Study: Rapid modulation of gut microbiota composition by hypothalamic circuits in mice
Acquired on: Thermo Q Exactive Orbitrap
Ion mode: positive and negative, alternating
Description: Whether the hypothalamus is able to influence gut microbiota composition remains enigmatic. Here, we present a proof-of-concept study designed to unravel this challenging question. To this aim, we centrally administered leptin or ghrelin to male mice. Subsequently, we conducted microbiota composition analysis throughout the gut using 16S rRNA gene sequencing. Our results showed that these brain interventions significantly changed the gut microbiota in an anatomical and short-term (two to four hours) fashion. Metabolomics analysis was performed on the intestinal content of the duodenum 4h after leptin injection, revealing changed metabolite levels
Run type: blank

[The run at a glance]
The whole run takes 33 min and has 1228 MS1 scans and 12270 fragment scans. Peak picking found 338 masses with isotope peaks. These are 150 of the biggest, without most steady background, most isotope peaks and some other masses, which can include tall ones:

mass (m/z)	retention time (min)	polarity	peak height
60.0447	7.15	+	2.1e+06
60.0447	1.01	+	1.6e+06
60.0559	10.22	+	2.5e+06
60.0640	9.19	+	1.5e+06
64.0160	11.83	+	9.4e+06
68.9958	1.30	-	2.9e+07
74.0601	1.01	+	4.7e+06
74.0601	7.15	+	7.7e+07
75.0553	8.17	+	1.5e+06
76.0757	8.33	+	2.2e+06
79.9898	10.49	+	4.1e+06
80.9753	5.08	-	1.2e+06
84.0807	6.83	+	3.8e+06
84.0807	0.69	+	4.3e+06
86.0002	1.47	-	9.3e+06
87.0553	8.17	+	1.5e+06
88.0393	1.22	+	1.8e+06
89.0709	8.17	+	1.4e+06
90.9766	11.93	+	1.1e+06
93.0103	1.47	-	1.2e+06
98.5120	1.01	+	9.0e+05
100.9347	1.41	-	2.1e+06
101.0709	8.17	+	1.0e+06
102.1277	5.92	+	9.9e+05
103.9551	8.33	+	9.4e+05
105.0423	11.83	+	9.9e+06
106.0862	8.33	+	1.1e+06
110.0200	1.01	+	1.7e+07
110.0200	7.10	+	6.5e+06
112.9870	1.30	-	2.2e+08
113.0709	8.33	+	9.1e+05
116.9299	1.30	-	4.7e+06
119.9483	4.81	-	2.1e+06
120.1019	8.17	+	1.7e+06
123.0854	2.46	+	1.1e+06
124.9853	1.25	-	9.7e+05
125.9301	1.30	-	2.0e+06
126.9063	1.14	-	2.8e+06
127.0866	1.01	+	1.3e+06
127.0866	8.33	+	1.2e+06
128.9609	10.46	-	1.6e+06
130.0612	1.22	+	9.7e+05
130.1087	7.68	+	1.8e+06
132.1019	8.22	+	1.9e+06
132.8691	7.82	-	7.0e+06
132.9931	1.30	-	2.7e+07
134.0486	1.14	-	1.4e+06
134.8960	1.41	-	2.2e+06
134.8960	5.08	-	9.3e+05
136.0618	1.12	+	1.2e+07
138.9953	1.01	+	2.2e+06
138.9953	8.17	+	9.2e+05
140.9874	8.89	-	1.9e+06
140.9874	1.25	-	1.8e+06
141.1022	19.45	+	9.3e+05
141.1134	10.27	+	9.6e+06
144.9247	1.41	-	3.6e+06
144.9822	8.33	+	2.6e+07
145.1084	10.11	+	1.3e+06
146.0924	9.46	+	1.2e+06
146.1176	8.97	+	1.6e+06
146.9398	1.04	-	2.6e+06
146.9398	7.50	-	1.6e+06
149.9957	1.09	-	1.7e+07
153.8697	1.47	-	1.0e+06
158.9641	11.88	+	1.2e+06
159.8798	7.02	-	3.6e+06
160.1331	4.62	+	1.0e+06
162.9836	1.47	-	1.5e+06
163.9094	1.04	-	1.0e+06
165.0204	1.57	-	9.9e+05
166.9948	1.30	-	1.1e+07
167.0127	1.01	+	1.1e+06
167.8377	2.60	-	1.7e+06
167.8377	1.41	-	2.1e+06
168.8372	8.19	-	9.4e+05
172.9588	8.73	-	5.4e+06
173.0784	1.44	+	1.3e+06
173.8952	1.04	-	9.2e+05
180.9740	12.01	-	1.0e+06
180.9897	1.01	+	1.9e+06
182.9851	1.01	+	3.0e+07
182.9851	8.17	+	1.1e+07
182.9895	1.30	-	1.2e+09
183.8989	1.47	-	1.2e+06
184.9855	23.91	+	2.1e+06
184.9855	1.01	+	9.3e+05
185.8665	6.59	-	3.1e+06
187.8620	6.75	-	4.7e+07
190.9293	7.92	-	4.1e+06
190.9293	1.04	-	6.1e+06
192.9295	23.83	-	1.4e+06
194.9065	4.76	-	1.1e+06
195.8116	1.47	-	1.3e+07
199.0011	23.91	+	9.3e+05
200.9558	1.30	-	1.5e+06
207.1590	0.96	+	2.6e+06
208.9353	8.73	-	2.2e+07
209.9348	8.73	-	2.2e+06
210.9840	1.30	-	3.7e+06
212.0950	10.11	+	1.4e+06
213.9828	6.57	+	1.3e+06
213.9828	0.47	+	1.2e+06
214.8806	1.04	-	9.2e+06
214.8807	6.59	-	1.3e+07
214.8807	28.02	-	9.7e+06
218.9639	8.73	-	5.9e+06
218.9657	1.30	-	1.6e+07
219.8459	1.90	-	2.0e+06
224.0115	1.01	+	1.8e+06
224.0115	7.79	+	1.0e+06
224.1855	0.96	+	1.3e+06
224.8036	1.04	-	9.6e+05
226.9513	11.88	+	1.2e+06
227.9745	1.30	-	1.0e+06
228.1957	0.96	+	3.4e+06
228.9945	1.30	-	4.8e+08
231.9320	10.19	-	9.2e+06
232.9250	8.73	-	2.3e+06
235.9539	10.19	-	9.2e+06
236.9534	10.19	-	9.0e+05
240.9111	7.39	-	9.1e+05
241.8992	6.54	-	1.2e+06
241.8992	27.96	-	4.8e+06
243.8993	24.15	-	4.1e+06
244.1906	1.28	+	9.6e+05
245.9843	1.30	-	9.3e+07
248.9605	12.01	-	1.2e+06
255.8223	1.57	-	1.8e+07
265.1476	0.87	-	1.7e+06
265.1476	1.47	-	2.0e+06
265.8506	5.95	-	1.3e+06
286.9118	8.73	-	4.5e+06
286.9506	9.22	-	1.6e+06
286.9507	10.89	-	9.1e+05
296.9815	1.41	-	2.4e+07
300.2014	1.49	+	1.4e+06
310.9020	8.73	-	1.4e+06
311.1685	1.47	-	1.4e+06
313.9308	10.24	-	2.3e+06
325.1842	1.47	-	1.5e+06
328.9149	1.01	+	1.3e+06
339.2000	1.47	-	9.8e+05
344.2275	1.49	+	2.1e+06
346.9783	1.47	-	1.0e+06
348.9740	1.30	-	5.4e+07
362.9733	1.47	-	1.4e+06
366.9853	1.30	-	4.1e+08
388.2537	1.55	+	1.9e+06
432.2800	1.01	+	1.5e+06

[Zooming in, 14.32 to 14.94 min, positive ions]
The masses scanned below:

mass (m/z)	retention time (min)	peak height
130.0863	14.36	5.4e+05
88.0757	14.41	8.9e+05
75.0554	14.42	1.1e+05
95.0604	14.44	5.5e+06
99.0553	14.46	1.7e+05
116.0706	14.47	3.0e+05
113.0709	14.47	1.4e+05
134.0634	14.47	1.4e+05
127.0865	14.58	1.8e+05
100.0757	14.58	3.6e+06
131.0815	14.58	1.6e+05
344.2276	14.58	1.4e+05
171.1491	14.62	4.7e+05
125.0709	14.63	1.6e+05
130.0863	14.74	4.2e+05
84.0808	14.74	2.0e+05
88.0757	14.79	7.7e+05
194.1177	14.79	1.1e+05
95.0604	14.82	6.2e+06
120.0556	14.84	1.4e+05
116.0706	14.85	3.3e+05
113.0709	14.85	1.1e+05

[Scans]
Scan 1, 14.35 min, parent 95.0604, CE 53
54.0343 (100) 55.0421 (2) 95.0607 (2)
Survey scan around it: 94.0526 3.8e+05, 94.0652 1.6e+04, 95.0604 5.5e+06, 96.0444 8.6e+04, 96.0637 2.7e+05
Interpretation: Ion formula C5H7N2+; adduct and structure open. Confidence 1.00.
Fragment ions: 54.0343 C3H4N+ loss of C2H3N | 95.0607 C5H7N2+ (precursor)

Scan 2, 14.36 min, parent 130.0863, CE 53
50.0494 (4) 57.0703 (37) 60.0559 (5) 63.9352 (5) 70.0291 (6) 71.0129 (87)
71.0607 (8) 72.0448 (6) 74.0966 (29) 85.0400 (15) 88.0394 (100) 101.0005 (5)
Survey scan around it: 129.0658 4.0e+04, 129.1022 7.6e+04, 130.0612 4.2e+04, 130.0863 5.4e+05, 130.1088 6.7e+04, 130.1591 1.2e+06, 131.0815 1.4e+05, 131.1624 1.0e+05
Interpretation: Ion C6H12NO2+, likely [M+H]+ of C6H11NO2; structure open. Confidence 0.93.
Ranked candidates for C6H11NO2 [M+H]+: CC(C)NC(=O)C=CO (in silico) (0.09) | 3-propoxyprop-2-enamide, CCCOC=CC(N)=O (0.03) | 3-hydroxy-N-propylprop-2-enamide, CCCNC(=O)C=CO (0.03) | something else (0.85)
Fragment ions: 57.0703 C4H9+ loss of C2H3NO2 | 70.0291 C3H4NO+ loss of C3H8O | 71.0129 C3H3O2+ loss of C3H9N | 72.0448 C3H6NO+ loss of C3H6O | 74.0966 C4H12N+ loss of C2O2 | 88.0394 C3H6NO2+ loss of C3H6

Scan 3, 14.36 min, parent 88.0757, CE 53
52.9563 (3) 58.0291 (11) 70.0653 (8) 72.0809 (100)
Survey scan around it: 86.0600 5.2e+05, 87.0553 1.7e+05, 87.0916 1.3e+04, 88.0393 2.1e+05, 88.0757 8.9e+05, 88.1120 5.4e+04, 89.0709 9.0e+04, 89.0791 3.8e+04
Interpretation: Ion C4H10NO+, likely [M+H]+ of C4H9NO; structure open.

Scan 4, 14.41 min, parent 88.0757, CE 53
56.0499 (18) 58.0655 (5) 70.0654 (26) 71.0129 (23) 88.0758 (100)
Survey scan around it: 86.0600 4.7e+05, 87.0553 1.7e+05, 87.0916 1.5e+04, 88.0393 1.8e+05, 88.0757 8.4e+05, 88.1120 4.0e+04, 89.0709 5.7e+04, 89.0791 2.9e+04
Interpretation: Ion C4H10NO+, likely [M+H]+ of C4H9NO; structure open. Confidence 0.95.
Ranked candidates for C4H9NO [M+H]+: 2-(1-Aziridinyl)ethanol, OCCN1CC1 (0.29) | Morpholine, C1COCCN1 (0.09) | N-butan-2-ylidenehydroxylamine, CCC(C)=NO (0.08) | butanal oxime, CCCC=NO (0.08) | something else (0.46)
Fragment ions: 56.0499 C3H6N+ loss of CH4O | 58.0655 C3H8N+ loss of CH2O | 70.0654 C4H8N+ loss of H2O | 88.0758 C4H10NO+ (precursor)

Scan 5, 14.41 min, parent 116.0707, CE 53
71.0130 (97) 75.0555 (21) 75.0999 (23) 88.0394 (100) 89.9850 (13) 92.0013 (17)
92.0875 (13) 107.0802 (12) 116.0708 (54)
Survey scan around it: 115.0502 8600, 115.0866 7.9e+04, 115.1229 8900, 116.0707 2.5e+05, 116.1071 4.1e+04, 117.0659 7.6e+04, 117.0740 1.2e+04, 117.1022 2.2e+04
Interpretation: [M+H]+ of C5H9NO2, probably Proline, O=C(O)C1CCCN1. Confidence 0.76. Class: Carboxylic acids and derivatives. This scan alone may not settle the call.
Ranked candidates for C5H9NO2 [M+H]+: Proline, O=C(O)C1CCCN1 (0.76) | something else (0.24)
Fragment ions: 71.0130 C3H3O2+ loss of C2H7N | 88.0394 C3H6NO2+ loss of C2H4 | 116.0708 C5H10NO2+ (precursor)

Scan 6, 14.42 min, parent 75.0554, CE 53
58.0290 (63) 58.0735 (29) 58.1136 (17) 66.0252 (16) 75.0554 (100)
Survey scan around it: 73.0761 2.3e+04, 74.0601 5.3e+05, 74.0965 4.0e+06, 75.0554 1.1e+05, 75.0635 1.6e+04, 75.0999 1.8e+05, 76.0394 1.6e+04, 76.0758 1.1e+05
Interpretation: Best ion formula, uncertain: C2H7N2O+. Confidence 0.68. The spectrum may be mixed.
Ranked candidates for C2H6N2O [M+H]+: Acethydrazide, CC(=O)NN (0.25) | Glycinamide, NCC(N)=O (0.04) | something else (0.71)
Fragment ions: 58.0290 C2H4NO+ loss of NH3 | 75.0554 C2H7N2O+ (precursor)

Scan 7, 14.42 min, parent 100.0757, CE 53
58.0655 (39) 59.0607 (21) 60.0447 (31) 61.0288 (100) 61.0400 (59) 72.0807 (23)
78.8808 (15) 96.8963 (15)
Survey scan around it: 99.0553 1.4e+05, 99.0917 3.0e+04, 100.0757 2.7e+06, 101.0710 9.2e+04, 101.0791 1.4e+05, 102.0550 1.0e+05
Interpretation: Best ion formula, uncertain: C5H10NO+. Much of the strong signal is not assigned to this ion.

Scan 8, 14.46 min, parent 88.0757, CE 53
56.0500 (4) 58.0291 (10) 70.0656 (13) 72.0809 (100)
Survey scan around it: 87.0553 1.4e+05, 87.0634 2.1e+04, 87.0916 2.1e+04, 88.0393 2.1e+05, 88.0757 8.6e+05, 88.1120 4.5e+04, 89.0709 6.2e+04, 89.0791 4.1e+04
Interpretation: Ion C4H10NO+, likely [M+H]+ of C4H9NO; structure open.

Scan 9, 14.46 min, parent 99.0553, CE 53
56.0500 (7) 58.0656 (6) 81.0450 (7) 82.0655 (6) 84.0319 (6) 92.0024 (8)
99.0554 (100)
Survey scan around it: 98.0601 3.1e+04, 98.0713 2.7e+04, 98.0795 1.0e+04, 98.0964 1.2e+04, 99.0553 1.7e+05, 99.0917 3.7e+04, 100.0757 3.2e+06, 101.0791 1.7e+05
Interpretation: Ion C4H7N2O+, likely [M+H]+ of C4H6N2O; structure open. Confidence 0.74.
Fragment ions: 56.0500 C3H6N+ loss of HNCO | 81.0450 C4H5N2+ loss of H2O | 99.0554 C4H7N2O+ (precursor)

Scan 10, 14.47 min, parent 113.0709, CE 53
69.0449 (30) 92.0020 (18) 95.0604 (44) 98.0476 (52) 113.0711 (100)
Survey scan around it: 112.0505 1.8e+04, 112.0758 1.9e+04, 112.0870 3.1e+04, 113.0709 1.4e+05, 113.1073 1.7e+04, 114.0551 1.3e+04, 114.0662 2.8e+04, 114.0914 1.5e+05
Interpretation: Ion formula C5H9N2O+; adduct and structure open. Confidence 0.99.
Fragment ions: 69.0449 C3H5N2+ loss of C2H4O | 95.0604 C5H7N2+ loss of H2O | 113.0711 C5H9N2O+ (precursor)

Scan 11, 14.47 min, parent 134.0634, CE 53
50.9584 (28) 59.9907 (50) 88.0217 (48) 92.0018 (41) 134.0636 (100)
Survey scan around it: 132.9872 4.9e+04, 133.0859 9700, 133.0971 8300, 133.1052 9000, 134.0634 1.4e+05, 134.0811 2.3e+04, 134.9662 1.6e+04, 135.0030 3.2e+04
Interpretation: Ion C5H12NOS+, likely [M+H]+ of C5H11NOS; structure open. Confidence 0.74.
Fragment ions: 59.9907 CH2NS+ loss of C4H10O | 88.0217 C3H6NS+ loss of C2H6O | 134.0636 C5H12NOS+ (precursor)

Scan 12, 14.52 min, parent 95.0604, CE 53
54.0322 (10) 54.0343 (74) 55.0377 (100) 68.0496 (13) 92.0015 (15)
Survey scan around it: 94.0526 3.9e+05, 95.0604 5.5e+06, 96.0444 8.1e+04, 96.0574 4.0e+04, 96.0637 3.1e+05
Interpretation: Best ion formula, uncertain: C5H7N2+. Much of the strong signal is not assigned to this ion.

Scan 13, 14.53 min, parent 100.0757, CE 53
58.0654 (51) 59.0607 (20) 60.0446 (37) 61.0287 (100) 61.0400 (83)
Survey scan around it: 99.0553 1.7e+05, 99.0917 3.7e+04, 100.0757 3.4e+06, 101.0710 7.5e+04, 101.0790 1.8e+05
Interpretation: Best ion formula, uncertain: C5H10NO+. Much of the strong signal is not assigned to this ion.

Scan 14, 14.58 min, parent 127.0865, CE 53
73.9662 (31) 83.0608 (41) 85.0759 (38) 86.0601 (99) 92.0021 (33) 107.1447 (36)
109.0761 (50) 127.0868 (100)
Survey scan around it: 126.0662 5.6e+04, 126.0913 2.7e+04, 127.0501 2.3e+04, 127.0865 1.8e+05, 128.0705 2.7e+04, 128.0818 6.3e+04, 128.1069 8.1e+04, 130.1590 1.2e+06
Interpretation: Ion formula C6H11N2O+; adduct and structure open. Confidence 0.99.
Fragment ions: 83.0608 C4H7N2+ loss of C2H4O | 85.0759 C4H9N2+ loss of C2H2O | 86.0601 C4H8NO+ loss of C2H3N | 109.0761 C6H9N2+ loss of H2O | 127.0868 C6H11N2O+ (precursor)

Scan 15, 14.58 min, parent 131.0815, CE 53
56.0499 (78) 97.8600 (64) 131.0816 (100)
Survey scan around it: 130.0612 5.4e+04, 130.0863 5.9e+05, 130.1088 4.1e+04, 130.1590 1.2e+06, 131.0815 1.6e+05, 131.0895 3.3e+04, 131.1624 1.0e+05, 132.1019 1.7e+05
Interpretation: Ion formula C5H11N2O2+; adduct and structure open. Another ion of the same compound would help confirm this. Confidence 0.95.
Fragment ions: 56.0499 C3H6N+ loss of C2H5NO2 | 131.0816 C5H11N2O2+ (precursor)

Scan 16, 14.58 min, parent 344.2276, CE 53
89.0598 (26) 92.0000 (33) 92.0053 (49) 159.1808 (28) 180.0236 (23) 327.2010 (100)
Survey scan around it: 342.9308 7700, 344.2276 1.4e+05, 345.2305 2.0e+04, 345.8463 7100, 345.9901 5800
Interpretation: Best ion formula, uncertain: C14H34NO8+. This spectrum alone may not be enough to confirm it. Much of the strong signal is not assigned to this ion.

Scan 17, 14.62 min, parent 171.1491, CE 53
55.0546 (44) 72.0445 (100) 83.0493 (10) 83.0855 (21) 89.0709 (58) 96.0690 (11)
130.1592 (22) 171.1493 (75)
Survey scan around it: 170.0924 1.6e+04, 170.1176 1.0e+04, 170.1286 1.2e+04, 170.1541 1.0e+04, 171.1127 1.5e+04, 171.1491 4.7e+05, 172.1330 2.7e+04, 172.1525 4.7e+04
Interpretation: Ion C9H19N2O+, likely [M+H]+ of C9H18N2O; structure open. Confidence 0.93.
Ranked candidates for C9H18N2O [M+H]+: 3-Cyclohexyl-1,1-dimethylurea, CN(C)C(=O)NC1CCCCC1 (0.26) | something else (0.74)
Fragment ions: 55.0546 C4H7+ loss of C5H12N2O | 72.0445 C3H6NO+ loss of C6H13N | 83.0493 C5H7O+ loss of C4H12N2 | 83.0855 C6H11+ loss of C3H8N2O | 89.0709 C3H9N2O+ loss of C6H10 | 171.1493 C9H19N2O+ (precursor)

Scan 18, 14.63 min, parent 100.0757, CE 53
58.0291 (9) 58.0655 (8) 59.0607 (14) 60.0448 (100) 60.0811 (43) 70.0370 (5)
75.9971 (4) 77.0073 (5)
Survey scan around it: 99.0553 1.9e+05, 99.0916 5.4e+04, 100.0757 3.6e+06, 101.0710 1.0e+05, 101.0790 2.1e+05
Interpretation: Ion formula C5H10NO+; adduct and structure open. Confidence 1.00.
Fragment ions: 58.0291 C2H4NO+ loss of C3H6 | 58.0655 C3H8N+ loss of C2H2O | 60.0448 C2H6NO+ loss of C3H4

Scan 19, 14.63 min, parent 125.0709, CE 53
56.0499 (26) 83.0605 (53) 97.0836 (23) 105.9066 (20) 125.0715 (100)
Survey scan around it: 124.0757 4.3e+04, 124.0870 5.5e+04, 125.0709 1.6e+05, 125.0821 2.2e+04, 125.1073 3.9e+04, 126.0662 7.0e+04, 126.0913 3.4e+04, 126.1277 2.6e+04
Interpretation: Ion C6H9N2O+, likely [M+H]+ of C6H8N2O; structure open. Confidence 0.79.
Fragment ions: 56.0499 C3H6N+ loss of C3H3NO | 83.0605 C4H7N2+ loss of C2H2O | 125.0715 C6H9N2O+ (precursor)

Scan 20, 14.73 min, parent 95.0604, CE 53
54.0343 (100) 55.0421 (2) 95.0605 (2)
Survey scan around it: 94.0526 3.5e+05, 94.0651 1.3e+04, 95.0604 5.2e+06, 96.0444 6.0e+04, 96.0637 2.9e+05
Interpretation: Ion formula C5H7N2+; adduct and structure open. Confidence 1.00.
Fragment ions: 54.0343 C3H4N+ loss of C2H3N | 95.0605 C5H7N2+ (precursor)

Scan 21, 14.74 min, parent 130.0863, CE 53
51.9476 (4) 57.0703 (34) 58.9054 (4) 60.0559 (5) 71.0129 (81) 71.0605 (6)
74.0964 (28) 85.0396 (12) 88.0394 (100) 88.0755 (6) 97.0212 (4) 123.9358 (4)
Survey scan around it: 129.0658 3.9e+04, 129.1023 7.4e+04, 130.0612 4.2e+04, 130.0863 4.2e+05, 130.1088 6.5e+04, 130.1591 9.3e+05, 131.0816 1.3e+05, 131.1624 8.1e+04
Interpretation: Ion C6H12NO2+, likely [M+H]+ of C6H11NO2; structure open. Confidence 0.93.
Ranked candidates for C6H11NO2 [M+H]+: CC(C)NC(=O)C=CO (in silico) (0.09) | 3-propoxyprop-2-enamide, CCCOC=CC(N)=O (0.03) | 3-hydroxy-N-propylprop-2-enamide, CCCNC(=O)C=CO (0.03) | something else (0.85)
Fragment ions: 57.0703 C4H9+ loss of C2H3NO2 | 71.0129 C3H3O2+ loss of C3H9N | 74.0964 C4H12N+ loss of C2O2 | 88.0394 C3H6NO2+ loss of C3H6 | 88.0755 C4H10NO+ loss of C2H2O

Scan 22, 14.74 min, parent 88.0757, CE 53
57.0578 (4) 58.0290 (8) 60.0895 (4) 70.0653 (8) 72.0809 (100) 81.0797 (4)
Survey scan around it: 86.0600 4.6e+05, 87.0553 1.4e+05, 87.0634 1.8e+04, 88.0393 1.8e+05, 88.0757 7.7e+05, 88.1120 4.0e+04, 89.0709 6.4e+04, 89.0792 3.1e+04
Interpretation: Ion formula C4H10NO+; adduct and structure open.

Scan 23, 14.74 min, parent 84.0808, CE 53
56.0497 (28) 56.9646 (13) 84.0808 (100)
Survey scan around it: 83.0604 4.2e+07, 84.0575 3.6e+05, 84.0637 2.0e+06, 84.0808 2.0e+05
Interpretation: Ion formula C5H10N+; adduct and structure open. Confidence 1.00.
Fragment ions: 56.0497 C3H6N+ loss of C2H4 | 84.0808 C5H10N+ (precursor)

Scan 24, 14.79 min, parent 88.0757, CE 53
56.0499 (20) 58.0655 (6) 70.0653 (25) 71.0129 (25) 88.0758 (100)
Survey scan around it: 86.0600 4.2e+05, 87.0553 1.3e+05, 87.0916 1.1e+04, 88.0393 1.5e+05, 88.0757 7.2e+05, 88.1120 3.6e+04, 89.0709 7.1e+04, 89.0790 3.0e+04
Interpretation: Ion C4H10NO+, likely [M+H]+ of C4H9NO; structure open. Confidence 0.95.
Ranked candidates for C4H9NO [M+H]+: 2-(1-Aziridinyl)ethanol, OCCN1CC1 (0.23) | Morpholine, C1COCCN1 (0.06) | butanal oxime, CCCC=NO (0.05) | N-butan-2-ylidenehydroxylamine, CCC(C)=NO (0.04) | 2-methylpropanal oxime, CC(C)C=NO (0.04) | something else (0.58)
Fragment ions: 56.0499 C3H6N+ loss of CH4O | 58.0655 C3H8N+ loss of CH2O | 70.0653 C4H8N+ loss of H2O | 88.0758 C4H10NO+ (precursor)

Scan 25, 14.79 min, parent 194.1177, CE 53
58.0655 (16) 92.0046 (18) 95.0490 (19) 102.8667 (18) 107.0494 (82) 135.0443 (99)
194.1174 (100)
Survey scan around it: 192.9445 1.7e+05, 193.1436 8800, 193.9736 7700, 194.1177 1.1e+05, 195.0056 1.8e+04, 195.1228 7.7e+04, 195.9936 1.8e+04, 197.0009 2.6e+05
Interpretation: Neutral losses: C3H9N to 135.0443. Formula: undetermined. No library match.

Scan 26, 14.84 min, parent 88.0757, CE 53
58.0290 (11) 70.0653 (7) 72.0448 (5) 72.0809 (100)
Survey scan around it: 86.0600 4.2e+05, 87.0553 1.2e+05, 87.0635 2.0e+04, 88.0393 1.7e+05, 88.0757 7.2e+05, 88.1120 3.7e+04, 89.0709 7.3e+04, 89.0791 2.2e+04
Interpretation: Ion C4H10NO+, likely [M+H]+ of C4H9NO; structure open.

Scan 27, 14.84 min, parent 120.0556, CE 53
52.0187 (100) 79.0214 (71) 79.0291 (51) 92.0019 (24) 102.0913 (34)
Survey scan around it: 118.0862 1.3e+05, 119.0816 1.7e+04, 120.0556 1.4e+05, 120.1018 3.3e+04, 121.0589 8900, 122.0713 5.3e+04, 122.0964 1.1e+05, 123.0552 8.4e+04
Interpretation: Ion formula C6H6N3+; adduct and structure open. Confidence 0.98.
Fragment ions: 52.0187 C3H2N+ loss of C3H4N2 | 79.0291 C4H3N2+ loss of C2H3N

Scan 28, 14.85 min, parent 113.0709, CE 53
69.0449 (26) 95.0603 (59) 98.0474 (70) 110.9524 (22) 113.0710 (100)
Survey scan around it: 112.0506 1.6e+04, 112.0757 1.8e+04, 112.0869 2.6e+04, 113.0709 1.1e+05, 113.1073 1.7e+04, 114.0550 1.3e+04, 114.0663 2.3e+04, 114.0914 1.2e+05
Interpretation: Ion formula C5H9N2O+; adduct and structure open. Confidence 0.99.
Fragment ions: 69.0449 C3H5N2+ loss of C2H4O | 95.0603 C5H7N2+ loss of H2O | 113.0710 C5H9N2O+ (precursor)

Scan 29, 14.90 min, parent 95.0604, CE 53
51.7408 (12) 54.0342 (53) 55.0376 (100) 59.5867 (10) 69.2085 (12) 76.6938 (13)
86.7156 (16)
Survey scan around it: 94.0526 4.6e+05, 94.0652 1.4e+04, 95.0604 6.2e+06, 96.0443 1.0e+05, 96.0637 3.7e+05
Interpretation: Ion formula C5H7N2+; adduct and structure open. Much of the strong signal is not assigned to this ion.

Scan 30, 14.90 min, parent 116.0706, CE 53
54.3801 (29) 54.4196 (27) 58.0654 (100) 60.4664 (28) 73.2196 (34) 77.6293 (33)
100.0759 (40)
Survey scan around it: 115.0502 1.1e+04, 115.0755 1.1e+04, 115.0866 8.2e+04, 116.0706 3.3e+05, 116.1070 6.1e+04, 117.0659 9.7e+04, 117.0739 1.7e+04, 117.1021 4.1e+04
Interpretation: Ion formula C5H10NO2+; adduct and structure open. This scan alone may not settle the call. Much of the strong signal is not assigned to this ion.

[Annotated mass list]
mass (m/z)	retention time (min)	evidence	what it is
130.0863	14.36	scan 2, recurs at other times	probably C6H11NO2 [M+H]+ (perhaps background, or a peak's tail)
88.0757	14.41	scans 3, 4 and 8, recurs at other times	probably C4H9NO [M+H]+ (perhaps background, or a peak's tail)
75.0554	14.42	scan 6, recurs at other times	tentatively C2H7N2O+ (the spectrum may be mixed) (perhaps background, or a peak's tail)
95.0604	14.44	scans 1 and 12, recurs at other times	C5H7N2+ (perhaps background, or a peak's tail)
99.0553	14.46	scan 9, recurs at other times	probably C4H6N2O [M+H]+ (perhaps background, or a peak's tail)
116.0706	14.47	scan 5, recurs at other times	likely Proline, C5H9NO2 [M+H]+ (perhaps background, or a peak's tail)
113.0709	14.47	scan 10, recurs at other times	C5H9N2O+ (perhaps background, or a peak's tail)
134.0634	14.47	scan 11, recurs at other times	probably C5H11NOS [M+H]+ (perhaps background, or a peak's tail)
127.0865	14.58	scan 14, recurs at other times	C6H11N2O+ (perhaps background, or a peak's tail)
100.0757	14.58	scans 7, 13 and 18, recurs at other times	tentatively C5H10NO+ (the spectrum may be mixed) (perhaps background, or a peak's tail)
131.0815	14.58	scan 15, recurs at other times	probably C5H11N2O2+ (perhaps background, or a peak's tail)
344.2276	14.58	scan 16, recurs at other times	tentatively C14H34NO8+ (the spectrum may be mixed) (perhaps background, or a peak's tail)
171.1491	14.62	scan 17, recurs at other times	probably C9H18N2O [M+H]+ (perhaps background, or a peak's tail)
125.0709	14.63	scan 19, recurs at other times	probably C6H8N2O [M+H]+ (perhaps background, or a peak's tail)
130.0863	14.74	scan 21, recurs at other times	probably C6H11NO2 [M+H]+ (perhaps background, or a peak's tail)
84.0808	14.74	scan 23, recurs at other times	C5H10N+ (perhaps background, or a peak's tail)
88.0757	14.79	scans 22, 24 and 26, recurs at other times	probably C4H9NO [M+H]+ (perhaps background, or a peak's tail)
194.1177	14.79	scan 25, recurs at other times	unassigned (perhaps background, or a peak's tail)
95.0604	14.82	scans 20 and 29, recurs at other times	C5H7N2+ (perhaps background, or a peak's tail)
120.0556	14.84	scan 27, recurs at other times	C6H6N3+ (perhaps background, or a peak's tail)
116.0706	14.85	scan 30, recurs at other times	probably C5H10NO2+ (the spectrum may be mixed) (perhaps background, or a peak's tail)
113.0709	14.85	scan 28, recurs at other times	C5H9N2O+ (perhaps background, or a peak's tail)